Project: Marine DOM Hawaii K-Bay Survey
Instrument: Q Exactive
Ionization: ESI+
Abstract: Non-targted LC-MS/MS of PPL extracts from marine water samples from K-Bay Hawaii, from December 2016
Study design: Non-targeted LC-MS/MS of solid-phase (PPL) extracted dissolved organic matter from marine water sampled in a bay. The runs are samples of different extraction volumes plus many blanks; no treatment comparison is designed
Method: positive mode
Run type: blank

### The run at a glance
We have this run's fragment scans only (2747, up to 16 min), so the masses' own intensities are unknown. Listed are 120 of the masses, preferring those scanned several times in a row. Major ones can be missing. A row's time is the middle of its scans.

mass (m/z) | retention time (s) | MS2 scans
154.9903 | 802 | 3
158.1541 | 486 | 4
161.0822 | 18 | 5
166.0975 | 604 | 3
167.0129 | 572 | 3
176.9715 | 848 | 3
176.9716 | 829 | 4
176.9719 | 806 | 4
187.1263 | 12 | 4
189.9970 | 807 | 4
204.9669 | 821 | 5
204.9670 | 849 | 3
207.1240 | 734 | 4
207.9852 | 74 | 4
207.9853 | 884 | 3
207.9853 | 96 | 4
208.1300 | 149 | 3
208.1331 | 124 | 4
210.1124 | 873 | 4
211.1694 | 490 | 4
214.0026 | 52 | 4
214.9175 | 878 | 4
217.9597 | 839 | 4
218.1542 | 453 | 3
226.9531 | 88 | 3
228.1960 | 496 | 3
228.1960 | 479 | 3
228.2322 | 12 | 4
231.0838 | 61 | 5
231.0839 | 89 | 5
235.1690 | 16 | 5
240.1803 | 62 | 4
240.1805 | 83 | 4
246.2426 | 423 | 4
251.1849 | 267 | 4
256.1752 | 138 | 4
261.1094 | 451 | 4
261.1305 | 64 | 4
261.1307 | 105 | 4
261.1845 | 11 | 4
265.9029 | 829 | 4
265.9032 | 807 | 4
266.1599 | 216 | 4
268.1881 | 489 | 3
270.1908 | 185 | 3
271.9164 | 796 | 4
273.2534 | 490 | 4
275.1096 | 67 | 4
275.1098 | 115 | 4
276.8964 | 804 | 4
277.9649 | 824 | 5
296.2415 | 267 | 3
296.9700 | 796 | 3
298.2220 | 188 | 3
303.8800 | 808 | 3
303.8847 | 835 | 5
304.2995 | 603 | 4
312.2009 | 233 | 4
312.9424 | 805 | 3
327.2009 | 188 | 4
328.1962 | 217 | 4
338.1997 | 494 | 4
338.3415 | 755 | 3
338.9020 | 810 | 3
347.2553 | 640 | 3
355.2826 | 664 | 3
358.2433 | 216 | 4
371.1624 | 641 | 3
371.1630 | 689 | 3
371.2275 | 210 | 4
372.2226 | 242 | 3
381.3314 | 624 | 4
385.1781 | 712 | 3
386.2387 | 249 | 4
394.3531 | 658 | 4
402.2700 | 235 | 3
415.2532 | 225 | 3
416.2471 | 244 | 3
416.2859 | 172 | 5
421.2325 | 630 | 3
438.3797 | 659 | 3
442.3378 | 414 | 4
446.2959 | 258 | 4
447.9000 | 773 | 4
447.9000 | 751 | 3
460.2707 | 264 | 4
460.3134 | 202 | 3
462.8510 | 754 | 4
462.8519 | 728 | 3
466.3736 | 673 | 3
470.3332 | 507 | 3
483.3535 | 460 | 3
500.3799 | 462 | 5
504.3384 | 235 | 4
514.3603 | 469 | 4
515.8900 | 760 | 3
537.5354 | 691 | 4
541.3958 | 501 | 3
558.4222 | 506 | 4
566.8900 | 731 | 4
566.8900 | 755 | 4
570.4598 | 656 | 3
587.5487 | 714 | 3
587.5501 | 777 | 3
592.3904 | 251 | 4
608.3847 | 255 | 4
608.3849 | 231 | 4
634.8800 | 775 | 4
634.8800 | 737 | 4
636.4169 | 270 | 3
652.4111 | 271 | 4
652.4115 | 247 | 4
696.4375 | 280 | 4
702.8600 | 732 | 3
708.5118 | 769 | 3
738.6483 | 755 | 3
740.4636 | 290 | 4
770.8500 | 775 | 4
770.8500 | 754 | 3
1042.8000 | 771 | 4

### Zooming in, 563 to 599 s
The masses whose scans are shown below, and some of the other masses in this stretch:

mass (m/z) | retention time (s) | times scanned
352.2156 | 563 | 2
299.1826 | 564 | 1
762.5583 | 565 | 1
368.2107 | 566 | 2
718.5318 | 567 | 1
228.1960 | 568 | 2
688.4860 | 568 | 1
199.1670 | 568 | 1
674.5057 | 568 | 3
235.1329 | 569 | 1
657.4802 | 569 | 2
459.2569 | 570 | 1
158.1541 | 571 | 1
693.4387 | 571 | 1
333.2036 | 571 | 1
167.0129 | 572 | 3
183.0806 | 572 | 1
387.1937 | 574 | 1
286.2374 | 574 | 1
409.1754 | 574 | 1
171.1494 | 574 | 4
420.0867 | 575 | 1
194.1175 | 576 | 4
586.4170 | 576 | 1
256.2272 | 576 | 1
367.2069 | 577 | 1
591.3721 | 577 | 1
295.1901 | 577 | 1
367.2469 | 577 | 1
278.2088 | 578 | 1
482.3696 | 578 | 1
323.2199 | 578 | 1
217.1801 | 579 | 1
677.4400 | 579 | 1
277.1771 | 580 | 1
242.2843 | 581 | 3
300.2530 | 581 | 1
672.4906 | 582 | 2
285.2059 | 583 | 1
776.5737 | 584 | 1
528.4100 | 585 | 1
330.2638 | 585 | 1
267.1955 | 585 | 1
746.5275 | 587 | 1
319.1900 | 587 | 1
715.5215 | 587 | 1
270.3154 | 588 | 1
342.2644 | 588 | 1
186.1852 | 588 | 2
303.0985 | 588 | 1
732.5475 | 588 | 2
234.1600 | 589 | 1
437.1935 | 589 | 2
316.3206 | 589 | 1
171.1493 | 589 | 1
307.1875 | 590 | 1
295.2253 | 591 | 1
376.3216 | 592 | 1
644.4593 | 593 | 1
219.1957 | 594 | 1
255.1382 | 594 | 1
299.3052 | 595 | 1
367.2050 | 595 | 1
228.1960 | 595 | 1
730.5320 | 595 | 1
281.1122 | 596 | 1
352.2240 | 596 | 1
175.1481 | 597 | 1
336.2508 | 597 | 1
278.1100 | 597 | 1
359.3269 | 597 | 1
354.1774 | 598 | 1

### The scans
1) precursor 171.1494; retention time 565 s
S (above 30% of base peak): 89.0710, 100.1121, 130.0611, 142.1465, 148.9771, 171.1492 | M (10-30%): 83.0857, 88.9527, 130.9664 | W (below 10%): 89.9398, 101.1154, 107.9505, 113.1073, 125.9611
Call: Likely formula C9H18N2O ([M+H]+, ion C9H19N2O+).
Fragment ions: 83.0857: C6H11+; 89.0710: C3H9N2O+; 100.1121: C6H14N+; 113.1073: C6H13N2+; 171.1492: C9H19N2O+ (precursor)
Candidates for C9H18N2O [M+H]+, with the chance of each: 2-amino-N-cyclohexylpropanamide, CC(N)C(=O)NC1CCCCC1 0.20; 1-Cyclohexyl-3-ethylurea, CCNC(=O)NC1CCCCC1 0.08; none of these 0.72

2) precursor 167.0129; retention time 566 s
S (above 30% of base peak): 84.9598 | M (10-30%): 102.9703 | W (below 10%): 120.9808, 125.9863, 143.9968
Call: Reads as inorganic or metal-containing ion.

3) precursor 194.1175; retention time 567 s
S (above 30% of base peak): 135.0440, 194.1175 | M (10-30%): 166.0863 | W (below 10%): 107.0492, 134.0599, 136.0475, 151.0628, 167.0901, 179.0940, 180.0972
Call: Composition C11H16NO2+; not identified further.
Fragment ions: 107.0492: C7H7O+; 135.0440: C8H7O2+; 151.0628: C8H9NO2+•; 166.0863: C9H12NO2+; 179.0940: C10H13NO2+•; 194.1175: C11H16NO2+ (precursor)
Candidates, with the chance of each: Ethyl 4-(dimethylamino)benzoate, CCOC(=O)c1ccc(N(C)C)cc1 as [M+H]+ 0.24; 2-ethoxy-4-[1-hydroxy-2-(methylamino)ethyl]phenol, CCOc1cc(C(O)CNC)ccc1O as [M+H-H2O]+ 0.07; none of these 0.69

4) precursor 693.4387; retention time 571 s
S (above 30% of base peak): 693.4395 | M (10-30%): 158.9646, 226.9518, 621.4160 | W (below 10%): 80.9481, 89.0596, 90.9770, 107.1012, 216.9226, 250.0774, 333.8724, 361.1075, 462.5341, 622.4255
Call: Composition C33H66NaO13+; not identified further. This ion alone may not settle the call.

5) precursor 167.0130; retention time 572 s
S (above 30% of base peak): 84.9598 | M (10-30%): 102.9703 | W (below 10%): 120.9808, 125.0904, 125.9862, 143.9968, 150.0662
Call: Reads as inorganic or metal-containing ion.

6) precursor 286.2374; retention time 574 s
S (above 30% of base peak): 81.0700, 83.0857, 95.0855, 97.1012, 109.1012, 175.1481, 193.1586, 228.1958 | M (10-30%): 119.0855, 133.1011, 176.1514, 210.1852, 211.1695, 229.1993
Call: Composition C16H32NO3+; not identified further.
Fragment ions: 81.0700: C6H9+; 83.0857: C6H11+; 95.0855: C7H11+; 97.1012: C7H13+; 109.1012: C8H13+; 119.0855: C9H11+; 133.1011: C10H13+; 175.1481: C13H19+; 193.1586: C13H21O+; 210.1852: C13H24NO+; 211.1695: C13H23O2+; 228.1958: C13H26NO2+

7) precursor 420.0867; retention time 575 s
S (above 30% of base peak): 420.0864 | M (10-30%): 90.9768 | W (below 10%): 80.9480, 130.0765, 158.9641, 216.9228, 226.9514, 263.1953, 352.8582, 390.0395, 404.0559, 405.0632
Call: Reads as inorganic or metal-containing ion.

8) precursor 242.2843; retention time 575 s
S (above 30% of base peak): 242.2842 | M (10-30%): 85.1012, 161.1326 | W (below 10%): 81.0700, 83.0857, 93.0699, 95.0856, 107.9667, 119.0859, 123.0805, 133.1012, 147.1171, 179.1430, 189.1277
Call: Best ion formula, uncertain: C16H36N+. A better scan would help confirm this.

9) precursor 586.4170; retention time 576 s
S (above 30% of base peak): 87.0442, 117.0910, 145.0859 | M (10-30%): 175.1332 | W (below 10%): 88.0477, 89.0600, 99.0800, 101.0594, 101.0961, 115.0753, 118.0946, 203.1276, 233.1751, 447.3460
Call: Likely formula C28H56O11 ([M+NH4]+, ion C28H60NO11+).
Fragment ions: 87.0442: C4H7O2+; 101.0594: C5H9O2+; 101.0961: C6H13O+; 115.0753: C6H11O2+; 117.0910: C6H13O2+; 145.0859: C7H13O3+; 175.1332: C9H19O3+; 233.1751: C12H25O4+

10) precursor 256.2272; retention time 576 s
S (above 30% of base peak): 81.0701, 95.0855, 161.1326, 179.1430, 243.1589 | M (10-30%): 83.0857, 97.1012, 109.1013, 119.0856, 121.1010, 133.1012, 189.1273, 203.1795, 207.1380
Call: Best ion formula, uncertain: C15H30NO2+.
Fragment ions: 81.0701: C6H9+; 83.0857: C6H11+; 95.0855: C7H11+; 97.1012: C7H13+; 109.1013: C8H13+; 119.0856: C9H11+; 121.1010: C9H13+; 133.1012: C10H13+; 161.1326: C12H17+; 179.1430: C12H19O+; 203.1795: C15H23+

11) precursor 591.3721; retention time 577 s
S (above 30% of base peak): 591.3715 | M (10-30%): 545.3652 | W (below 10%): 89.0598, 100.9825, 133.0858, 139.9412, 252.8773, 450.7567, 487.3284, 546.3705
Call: Appears at about the same time as scan 9, and the two masses fit one molecule, C28H56O11, as [M+NH4]+ there and [M+Na]+ here. The ion is then C28H56NaO11+.
Fragment ions: 89.0598: C4H9O2+; 133.0858: C6H13O3+; 487.3284: C26H47O8+; 545.3652: C27H54NaO9+; 591.3715: C28H56NaO11+ (precursor)

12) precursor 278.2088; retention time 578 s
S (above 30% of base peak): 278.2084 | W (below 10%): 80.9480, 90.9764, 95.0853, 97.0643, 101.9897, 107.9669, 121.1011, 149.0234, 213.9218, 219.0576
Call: Best ion formula, uncertain: C15H29NNaO2+. This ion alone may not settle the call.

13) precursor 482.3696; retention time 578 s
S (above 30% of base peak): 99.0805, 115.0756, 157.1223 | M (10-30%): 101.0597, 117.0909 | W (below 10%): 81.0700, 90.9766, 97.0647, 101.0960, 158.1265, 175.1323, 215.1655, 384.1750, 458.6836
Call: Likely formula C24H48O8 ([M+NH4]+, ion C24H52NO8+). Class: Organooxygen compounds.
Fragment ions: 81.0700: C6H9+; 97.0647: C6H9O+; 99.0805: C6H11O+; 101.0597: C5H9O2+; 101.0960: C6H13O+; 115.0756: C6H11O2+; 117.0909: C6H13O2+; 157.1223: C9H17O2+; 175.1323: C9H19O3+
Candidates for C24H48O8 [M+NH4]+, with the chance of each: C=CCOCC(C)OCC(C)OCC(C)OCC(C)OCC(C)OCC(C)OCC(C)O (in silico) 0.18; C=CCOC(C)COC(C)COC(C)COC(C)COC(C)COC(C)COC(C)CO (in silico) 0.03; none of these 0.79

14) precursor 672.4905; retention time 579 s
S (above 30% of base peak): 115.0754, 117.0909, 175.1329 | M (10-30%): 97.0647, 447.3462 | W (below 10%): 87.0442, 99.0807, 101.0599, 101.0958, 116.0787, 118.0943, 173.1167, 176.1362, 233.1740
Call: Likely formula C33H66O12 ([M+NH4]+, ion C33H70NO12+).
Fragment ions: 87.0442: C4H7O2+; 97.0647: C6H9O+; 99.0807: C6H11O+; 101.0599: C5H9O2+; 115.0754: C6H11O2+; 117.0909: C6H13O2+; 175.1329: C9H19O3+; 233.1740: C12H25O4+
Candidates for C33H66O12 [M+NH4]+, with the chance of each: CC(O)COC(C)COC(C)COC(C)COC(C)COC(C)COC(C)COC(C)COC(C)COC(C)COCC1CO1 (in silico) 0.13; none of these 0.87

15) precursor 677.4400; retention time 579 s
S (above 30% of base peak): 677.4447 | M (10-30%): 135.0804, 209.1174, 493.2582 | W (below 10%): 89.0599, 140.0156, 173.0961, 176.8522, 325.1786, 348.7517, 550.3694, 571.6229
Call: Formula candidates: C42H61O7+ 0.63. If right, neutral C42H60O7, [M+H]+. If C42H61O7+: assigned ions: 493.2582 C30H37O6+, 325.1786 C21H25O3+, 209.1174 C12H17O3+, 173.0961 C12H13O+, 135.0804 C9H11O+.

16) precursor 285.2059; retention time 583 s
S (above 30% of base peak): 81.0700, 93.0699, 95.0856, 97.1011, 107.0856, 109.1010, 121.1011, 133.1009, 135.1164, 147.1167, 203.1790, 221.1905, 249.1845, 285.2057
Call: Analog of 8-hydroxy-8-(3-octyloxiran-2-yl)octanoic acid (CCCCCCCCC1OC1C(O)CCCCCCC(=O)O); mass difference -30.0470, -C2H6. So [M+H]+ of C16H28O4. The link is tentative.
Fragment ions: 81.0700: C6H9+; 93.0699: C7H9+; 95.0856: C7H11+; 97.1011: C7H13+; 107.0856: C8H11+; 109.1010: C8H13+; 121.1011: C9H13+; 135.1164: C10H15+; 147.1167: C11H15+; 203.1790: C15H23+; 221.1905: C15H25O+; 249.1845: C16H25O2+; 285.2057: C16H29O4+ (precursor)

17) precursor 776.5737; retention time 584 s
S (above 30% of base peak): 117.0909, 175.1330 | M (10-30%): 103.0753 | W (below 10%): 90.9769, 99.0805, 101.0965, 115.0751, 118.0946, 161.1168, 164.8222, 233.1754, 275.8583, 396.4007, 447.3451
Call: Likely formula C38H78O14 ([M+NH4]+, ion C38H82NO14+).
Fragment ions: 99.0805: C6H11O+; 103.0753: C5H11O2+; 115.0751: C6H11O2+; 117.0909: C6H13O2+; 161.1168: C8H17O3+; 175.1330: C9H19O3+; 233.1754: C12H25O4+
Candidates for C38H78O14 [M+NH4]+, with the chance of each: CCOCC(O)COC(C)COC(C)COC(C)COC(C)COC(C)COC(C)COC(C)COC(C)COC(C)COC(C)COC(C)CO 0.13; CC(O)COC(C)COC(C)COC(C)COC(C)COC(C)COC(C)COC(C)COC(C)COC(C)COC(C)COC(C)COCCO (in silico) 0.08; CC(CO)OCC(C)OCC(C)OCC(C)OCC(C)OCC(C)OCC(C)OCC(C)OCC(C)OCC(C)OCC(C)OCC(C)OCCO (in silico) 0.06; none of these 0.73

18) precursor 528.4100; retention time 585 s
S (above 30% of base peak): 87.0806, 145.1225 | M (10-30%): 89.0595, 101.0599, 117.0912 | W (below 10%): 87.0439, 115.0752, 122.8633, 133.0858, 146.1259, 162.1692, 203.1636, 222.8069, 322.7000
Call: Best ion formula, uncertain: C26H58NO9+.
Fragment ions: 87.0439: C4H7O2+; 87.0806: C5H11O+; 89.0595: C4H9O2+; 101.0599: C5H9O2+; 115.0752: C6H11O2+; 117.0912: C6H13O2+; 133.0858: C6H13O3+; 145.1225: C8H17O2+; 203.1636: C11H23O3+

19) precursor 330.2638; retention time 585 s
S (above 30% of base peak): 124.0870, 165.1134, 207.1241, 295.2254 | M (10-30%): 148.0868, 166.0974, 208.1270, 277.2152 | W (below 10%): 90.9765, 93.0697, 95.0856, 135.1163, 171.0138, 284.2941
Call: Best ion formula, uncertain: C18H36NO4+.

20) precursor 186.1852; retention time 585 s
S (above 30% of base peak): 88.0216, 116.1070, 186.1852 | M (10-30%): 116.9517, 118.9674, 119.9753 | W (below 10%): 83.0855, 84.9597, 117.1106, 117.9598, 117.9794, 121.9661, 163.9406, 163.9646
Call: Likely formula C11H23NO ([M+H]+, ion C11H24NO+).

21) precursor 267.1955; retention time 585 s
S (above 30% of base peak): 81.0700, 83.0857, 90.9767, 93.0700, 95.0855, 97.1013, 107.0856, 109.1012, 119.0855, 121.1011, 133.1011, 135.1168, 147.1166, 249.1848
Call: Elutes with scan 16, and the two masses fit one molecule, C16H28O4, as [M+H]+ there and [M+H-H2O]+ here. So this ion is probably C16H27O3+.
Fragment ions: 81.0700: C6H9+; 83.0857: C6H11+; 93.0700: C7H9+; 95.0855: C7H11+; 97.1013: C7H13+; 107.0856: C8H11+; 109.1012: C8H13+; 119.0855: C9H11+; 121.1011: C9H13+; 133.1011: C10H13+; 135.1168: C10H15+; 147.1166: C11H15+; 249.1848: C16H25O2+

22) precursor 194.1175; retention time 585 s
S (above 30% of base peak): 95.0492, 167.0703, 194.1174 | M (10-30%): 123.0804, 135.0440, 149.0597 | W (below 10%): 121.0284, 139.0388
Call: Composition C11H16NO2+; not identified further.
Fragment ions: 95.0492: C6H7O+; 121.0284: C7H5O2+; 123.0804: C8H11O+; 135.0440: C8H7O2+; 149.0597: C9H9O2+; 194.1174: C11H16NO2+ (precursor)

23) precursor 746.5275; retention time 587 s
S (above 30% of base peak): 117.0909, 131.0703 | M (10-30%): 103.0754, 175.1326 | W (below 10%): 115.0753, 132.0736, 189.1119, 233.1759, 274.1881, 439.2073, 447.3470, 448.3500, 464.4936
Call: Likely formula C36H72O14 ([M+NH4]+, ion C36H76NO14+).
Fragment ions: 103.0754: C5H11O2+; 115.0753: C6H11O2+; 117.0909: C6H13O2+; 131.0703: C6H11O3+; 175.1326: C9H19O3+; 189.1119: C9H17O4+
Candidates for C36H72O14 [M+NH4]+, with the chance of each: CC(O)COC(C)COC(C)COC(C)COC(C)COC(C)COC(C)COC(C)COC(C)COC(C)COC(C)COC(C)C(=O)O (in silico) 0.10; CC(O)COC(C)COC(C)COC(C)COC(C)COC(C)COC(C)COC(C)COC(C)COC(C)COC(C)COCCC(=O)O 0.05; none of these 0.85

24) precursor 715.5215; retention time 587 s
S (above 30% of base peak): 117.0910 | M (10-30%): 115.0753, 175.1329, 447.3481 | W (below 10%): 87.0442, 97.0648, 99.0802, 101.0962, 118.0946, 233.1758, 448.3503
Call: [M+H]+ of C36H74O13; best candidate, uncertain: PPG (12), CC(O)COC(C)COC(C)COC(C)COC(C)COC(C)COC(C)COC(C)COC(C)COC(C)COC(C)COC(C)CO. Class: Organooxygen compounds.
Fragment ions: 99.0802: C6H11O+; 101.0962: C6H13O+; 115.0753: C6H11O2+; 117.0910: C6H13O2+; 175.1329: C9H19O3+; 233.1758: C12H25O4+
Candidates for C36H74O13 [M+H]+, with the chance of each: PPG (12), CC(O)COC(C)COC(C)COC(C)COC(C)COC(C)COC(C)COC(C)COC(C)COC(C)COC(C)COC(C)CO 0.69; none of these 0.31

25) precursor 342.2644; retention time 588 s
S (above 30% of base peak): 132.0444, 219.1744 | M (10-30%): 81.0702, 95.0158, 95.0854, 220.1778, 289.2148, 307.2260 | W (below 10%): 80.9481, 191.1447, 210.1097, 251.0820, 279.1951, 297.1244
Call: Best ion formula, uncertain: C19H36NO4+. Much of the strong signal is not assigned to this ion.

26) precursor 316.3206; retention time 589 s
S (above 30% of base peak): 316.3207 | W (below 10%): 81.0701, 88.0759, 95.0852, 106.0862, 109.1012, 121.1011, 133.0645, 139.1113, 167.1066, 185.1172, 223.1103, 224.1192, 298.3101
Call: Composition C19H42NO2+; not identified further. Class: Fatty Acyls.
Fragment ions: 81.0701: C6H9+; 95.0852: C7H11+; 109.1012: C8H13+; 121.1011: C9H13+; 139.1113: C9H15O+; 298.3101: C19H40NO+; 316.3207: C19H42NO2+ (precursor)

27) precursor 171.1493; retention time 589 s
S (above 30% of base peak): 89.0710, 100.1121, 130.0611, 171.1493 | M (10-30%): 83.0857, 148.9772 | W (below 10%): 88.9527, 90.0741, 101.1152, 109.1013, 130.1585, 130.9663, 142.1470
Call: Likely formula C9H18N2O ([M+H]+, ion C9H19N2O+).
Fragment ions: 83.0857: C6H11+; 89.0710: C3H9N2O+; 100.1121: C6H14N+; 171.1493: C9H19N2O+ (precursor)
Candidates for C9H18N2O [M+H]+, with the chance of each: 2-amino-N-cyclohexylpropanamide, CC(N)C(=O)NC1CCCCC1 0.25; 1-Cyclohexyl-3-ethylurea, CCNC(=O)NC1CCCCC1 0.12; none of these 0.63

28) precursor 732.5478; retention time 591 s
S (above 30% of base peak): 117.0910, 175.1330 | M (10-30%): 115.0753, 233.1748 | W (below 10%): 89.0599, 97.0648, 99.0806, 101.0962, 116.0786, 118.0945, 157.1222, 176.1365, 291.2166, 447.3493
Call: Appears at about the same time as scan 24, and the two masses fit one molecule, C36H74O13, as [M+H]+ there and [M+NH4]+ here. [M+NH4]+ of C36H74O13; best candidate, uncertain: PPG (12), CC(O)COC(C)COC(C)COC(C)COC(C)COC(C)COC(C)COC(C)COC(C)COC(C)COC(C)COC(C)CO.
Fragment ions: 99.0806: C6H11O+; 101.0962: C6H13O+; 115.0753: C6H11O2+; 117.0910: C6H13O2+; 175.1330: C9H19O3+; 233.1748: C12H25O4+
Candidates for C36H74O13 [M+NH4]+, with the chance of each: PPG (12), CC(O)COC(C)COC(C)COC(C)COC(C)COC(C)COC(C)COC(C)COC(C)COC(C)COC(C)COC(C)CO 0.68; OCCCOCCCOCCCOCCCOCCCOCCCOCCCOCCCOCCCOCCCOCCCOCCCO 0.05; none of these 0.27

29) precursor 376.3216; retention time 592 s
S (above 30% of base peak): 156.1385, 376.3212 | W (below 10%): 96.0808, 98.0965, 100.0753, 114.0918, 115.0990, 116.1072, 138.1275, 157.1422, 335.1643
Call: Composition C24H42NO2+; not identified further. Class: Benzene and substituted derivatives.
Fragment ions: 98.0965: C6H12N+; 114.0918: C6H12NO+; 156.1385: C9H18NO+; 376.3212: C24H42NO2+ (precursor)

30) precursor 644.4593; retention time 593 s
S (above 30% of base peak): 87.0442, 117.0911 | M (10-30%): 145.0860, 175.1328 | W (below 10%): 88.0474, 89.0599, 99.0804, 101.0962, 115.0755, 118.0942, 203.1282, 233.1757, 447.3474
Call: Likely formula C31H62O12 ([M+NH4]+, ion C31H66NO12+).
Fragment ions: 87.0442: C4H7O2+; 115.0755: C6H11O2+; 117.0911: C6H13O2+; 145.0860: C7H13O3+; 175.1328: C9H19O3+; 233.1757: C12H25O4+

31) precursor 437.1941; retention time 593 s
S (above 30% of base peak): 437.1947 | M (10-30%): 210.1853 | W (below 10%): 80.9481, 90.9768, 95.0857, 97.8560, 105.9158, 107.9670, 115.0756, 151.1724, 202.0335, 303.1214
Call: Small ions: 115.0756 C6H11O2+, 95.0857 C7H11+.

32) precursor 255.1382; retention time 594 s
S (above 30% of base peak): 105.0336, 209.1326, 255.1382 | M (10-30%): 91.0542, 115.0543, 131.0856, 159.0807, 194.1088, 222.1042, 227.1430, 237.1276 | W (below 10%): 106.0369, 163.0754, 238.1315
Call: Composition C17H19O2+; not identified further.
Fragment ions: 91.0542: C7H7+; 105.0336: C7H5O+; 115.0543: C9H7+; 131.0856: C10H11+; 159.0807: C11H11O+; 163.0754: C10H11O2+; 194.1088: C15H14+•; 209.1326: C16H17+; 222.1042: C16H14O+•; 227.1430: C16H19O+; 237.1276: C17H17O+; 255.1382: C17H19O2+ (precursor)

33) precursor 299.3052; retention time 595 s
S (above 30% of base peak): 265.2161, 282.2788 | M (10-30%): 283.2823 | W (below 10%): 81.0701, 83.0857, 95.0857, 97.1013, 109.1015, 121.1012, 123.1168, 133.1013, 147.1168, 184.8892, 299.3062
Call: Composition C18H39N2O+; not identified further. Class: Fatty Acyls.
Fragment ions: 81.0701: C6H9+; 83.0857: C6H11+; 95.0857: C7H11+; 109.1015: C8H13+; 282.2788: C18H36NO+; 299.3062: C18H39N2O+ (precursor)

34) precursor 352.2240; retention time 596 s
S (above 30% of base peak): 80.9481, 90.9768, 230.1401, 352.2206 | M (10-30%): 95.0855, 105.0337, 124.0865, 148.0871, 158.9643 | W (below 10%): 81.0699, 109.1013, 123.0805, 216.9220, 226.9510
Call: Small ions: 148.0871 C8H10N3+, 124.0865 C6H10N3+, 95.0855 C7H11+, 81.0699 C6H9+.

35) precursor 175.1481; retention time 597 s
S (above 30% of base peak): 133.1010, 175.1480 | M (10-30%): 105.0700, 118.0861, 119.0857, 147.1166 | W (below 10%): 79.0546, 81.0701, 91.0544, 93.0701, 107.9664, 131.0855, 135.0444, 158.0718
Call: Composition C13H19+; not identified further. May be an in-source fragment.
Fragment ions: 79.0546: C6H7+; 81.0701: C6H9+; 91.0544: C7H7+; 93.0701: C7H9+; 105.0700: C8H9+; 119.0857: C9H11+; 131.0855: C10H11+; 133.1010: C10H13+; 147.1166: C11H15+; 175.1480: C13H19+ (precursor)

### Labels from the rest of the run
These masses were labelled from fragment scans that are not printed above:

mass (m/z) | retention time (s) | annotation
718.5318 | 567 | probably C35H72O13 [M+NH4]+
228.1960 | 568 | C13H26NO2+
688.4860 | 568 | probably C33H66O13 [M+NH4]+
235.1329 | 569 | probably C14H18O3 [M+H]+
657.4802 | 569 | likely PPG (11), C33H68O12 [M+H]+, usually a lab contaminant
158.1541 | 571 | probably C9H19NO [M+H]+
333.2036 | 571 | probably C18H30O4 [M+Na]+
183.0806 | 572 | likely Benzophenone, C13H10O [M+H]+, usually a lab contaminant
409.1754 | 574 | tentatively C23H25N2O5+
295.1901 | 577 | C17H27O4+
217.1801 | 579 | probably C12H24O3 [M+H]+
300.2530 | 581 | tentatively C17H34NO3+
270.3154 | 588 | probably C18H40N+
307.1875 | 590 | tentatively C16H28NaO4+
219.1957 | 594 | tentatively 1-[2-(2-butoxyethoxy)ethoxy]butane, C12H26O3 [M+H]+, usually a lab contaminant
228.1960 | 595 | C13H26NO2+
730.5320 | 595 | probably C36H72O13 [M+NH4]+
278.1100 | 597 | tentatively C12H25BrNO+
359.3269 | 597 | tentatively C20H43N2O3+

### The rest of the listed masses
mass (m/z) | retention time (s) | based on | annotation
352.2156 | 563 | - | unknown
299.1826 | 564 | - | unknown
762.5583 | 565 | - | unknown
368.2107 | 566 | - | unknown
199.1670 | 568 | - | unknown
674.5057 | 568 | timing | probably [M+NH4]+ of the molecule that gives 657.4802 (likely PPG (11)), usually a lab contaminant
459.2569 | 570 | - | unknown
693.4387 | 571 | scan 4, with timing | probably [M+Na]+ of the molecule that gives 688.4860 (C33H66O13)
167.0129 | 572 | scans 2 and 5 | probably an inorganic or metal-containing ion
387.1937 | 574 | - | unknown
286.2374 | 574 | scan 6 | C16H32NO3+
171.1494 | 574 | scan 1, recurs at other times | probably C9H18N2O [M+H]+ (perhaps background, or a peak's tail)
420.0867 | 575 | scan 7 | probably an inorganic or metal-containing ion
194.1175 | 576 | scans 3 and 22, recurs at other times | C11H16NO2+ (perhaps background, or a peak's tail)
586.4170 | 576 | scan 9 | probably C28H56O11 [M+NH4]+
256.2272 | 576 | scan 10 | tentatively C15H30NO2+
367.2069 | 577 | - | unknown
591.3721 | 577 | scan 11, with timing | probably [M+Na]+ of the molecule that gives 586.4170 (C28H56O11)
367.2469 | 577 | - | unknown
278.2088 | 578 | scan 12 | tentatively C15H29NNaO2+
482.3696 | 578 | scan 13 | probably C24H48O8 [M+NH4]+
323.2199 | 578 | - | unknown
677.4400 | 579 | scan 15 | unknown
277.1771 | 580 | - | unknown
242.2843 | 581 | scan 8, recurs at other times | tentatively C16H36N+ (perhaps background, or a peak's tail)
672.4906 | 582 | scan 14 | probably C33H66O12 [M+NH4]+
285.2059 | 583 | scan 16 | probably C16H28O4 [M+H]+
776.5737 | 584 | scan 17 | probably C38H78O14 [M+NH4]+
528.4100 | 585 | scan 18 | tentatively C26H58NO9+
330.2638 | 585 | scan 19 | tentatively C18H36NO4+
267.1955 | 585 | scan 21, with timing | probably [M+H-H2O]+ of the molecule that gives 285.2059 (C16H28O4)
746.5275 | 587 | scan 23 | probably C36H72O14 [M+NH4]+
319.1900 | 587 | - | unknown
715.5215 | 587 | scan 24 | tentatively PPG (12), C36H74O13 [M+H]+, usually a lab contaminant
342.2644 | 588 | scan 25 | tentatively C19H36NO4+ (the spectrum may be mixed)
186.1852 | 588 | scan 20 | probably C11H23NO [M+H]+
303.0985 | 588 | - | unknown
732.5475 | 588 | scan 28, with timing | probably [M+NH4]+ of the molecule that gives 715.5215 (tentatively PPG (12)), usually a lab contaminant
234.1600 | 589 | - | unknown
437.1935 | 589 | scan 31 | unknown
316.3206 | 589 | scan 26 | C19H42NO2+
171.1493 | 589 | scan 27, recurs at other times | probably C9H18N2O [M+H]+ (perhaps background, or a peak's tail)
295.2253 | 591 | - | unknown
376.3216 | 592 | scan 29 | C24H42NO2+
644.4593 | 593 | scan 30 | probably C31H62O12 [M+NH4]+
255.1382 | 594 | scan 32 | C17H19O2+
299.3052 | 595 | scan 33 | C18H39N2O+
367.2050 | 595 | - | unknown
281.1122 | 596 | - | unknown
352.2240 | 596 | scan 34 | unknown
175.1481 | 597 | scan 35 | C13H19+
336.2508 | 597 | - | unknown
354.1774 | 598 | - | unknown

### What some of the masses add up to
- At 568 s, 2 masses probably come from one molecule, C33H66O13: 688.4860 [M+NH4]+ and 693.4387 [M+Na]+.
- At 569 s, 2 masses probably come from one molecule, likely PPG (11) (C33H68O12), usually a lab contaminant: 657.4802 [M+H]+ and 674.5057 [M+NH4]+.
- At 576 s, 2 masses probably come from one molecule, C28H56O11: 586.4170 [M+NH4]+ and 591.3721 [M+Na]+.
- At 583 s, 2 masses probably come from one molecule, C16H28O4: 285.2059 [M+H]+ and 267.1955 [M+H-H2O]+.
- At 587 s, 2 masses probably come from one molecule, tentatively PPG (12) (C36H74O13), usually a lab contaminant: 715.5215 [M+H]+ and 732.5475 [M+NH4]+.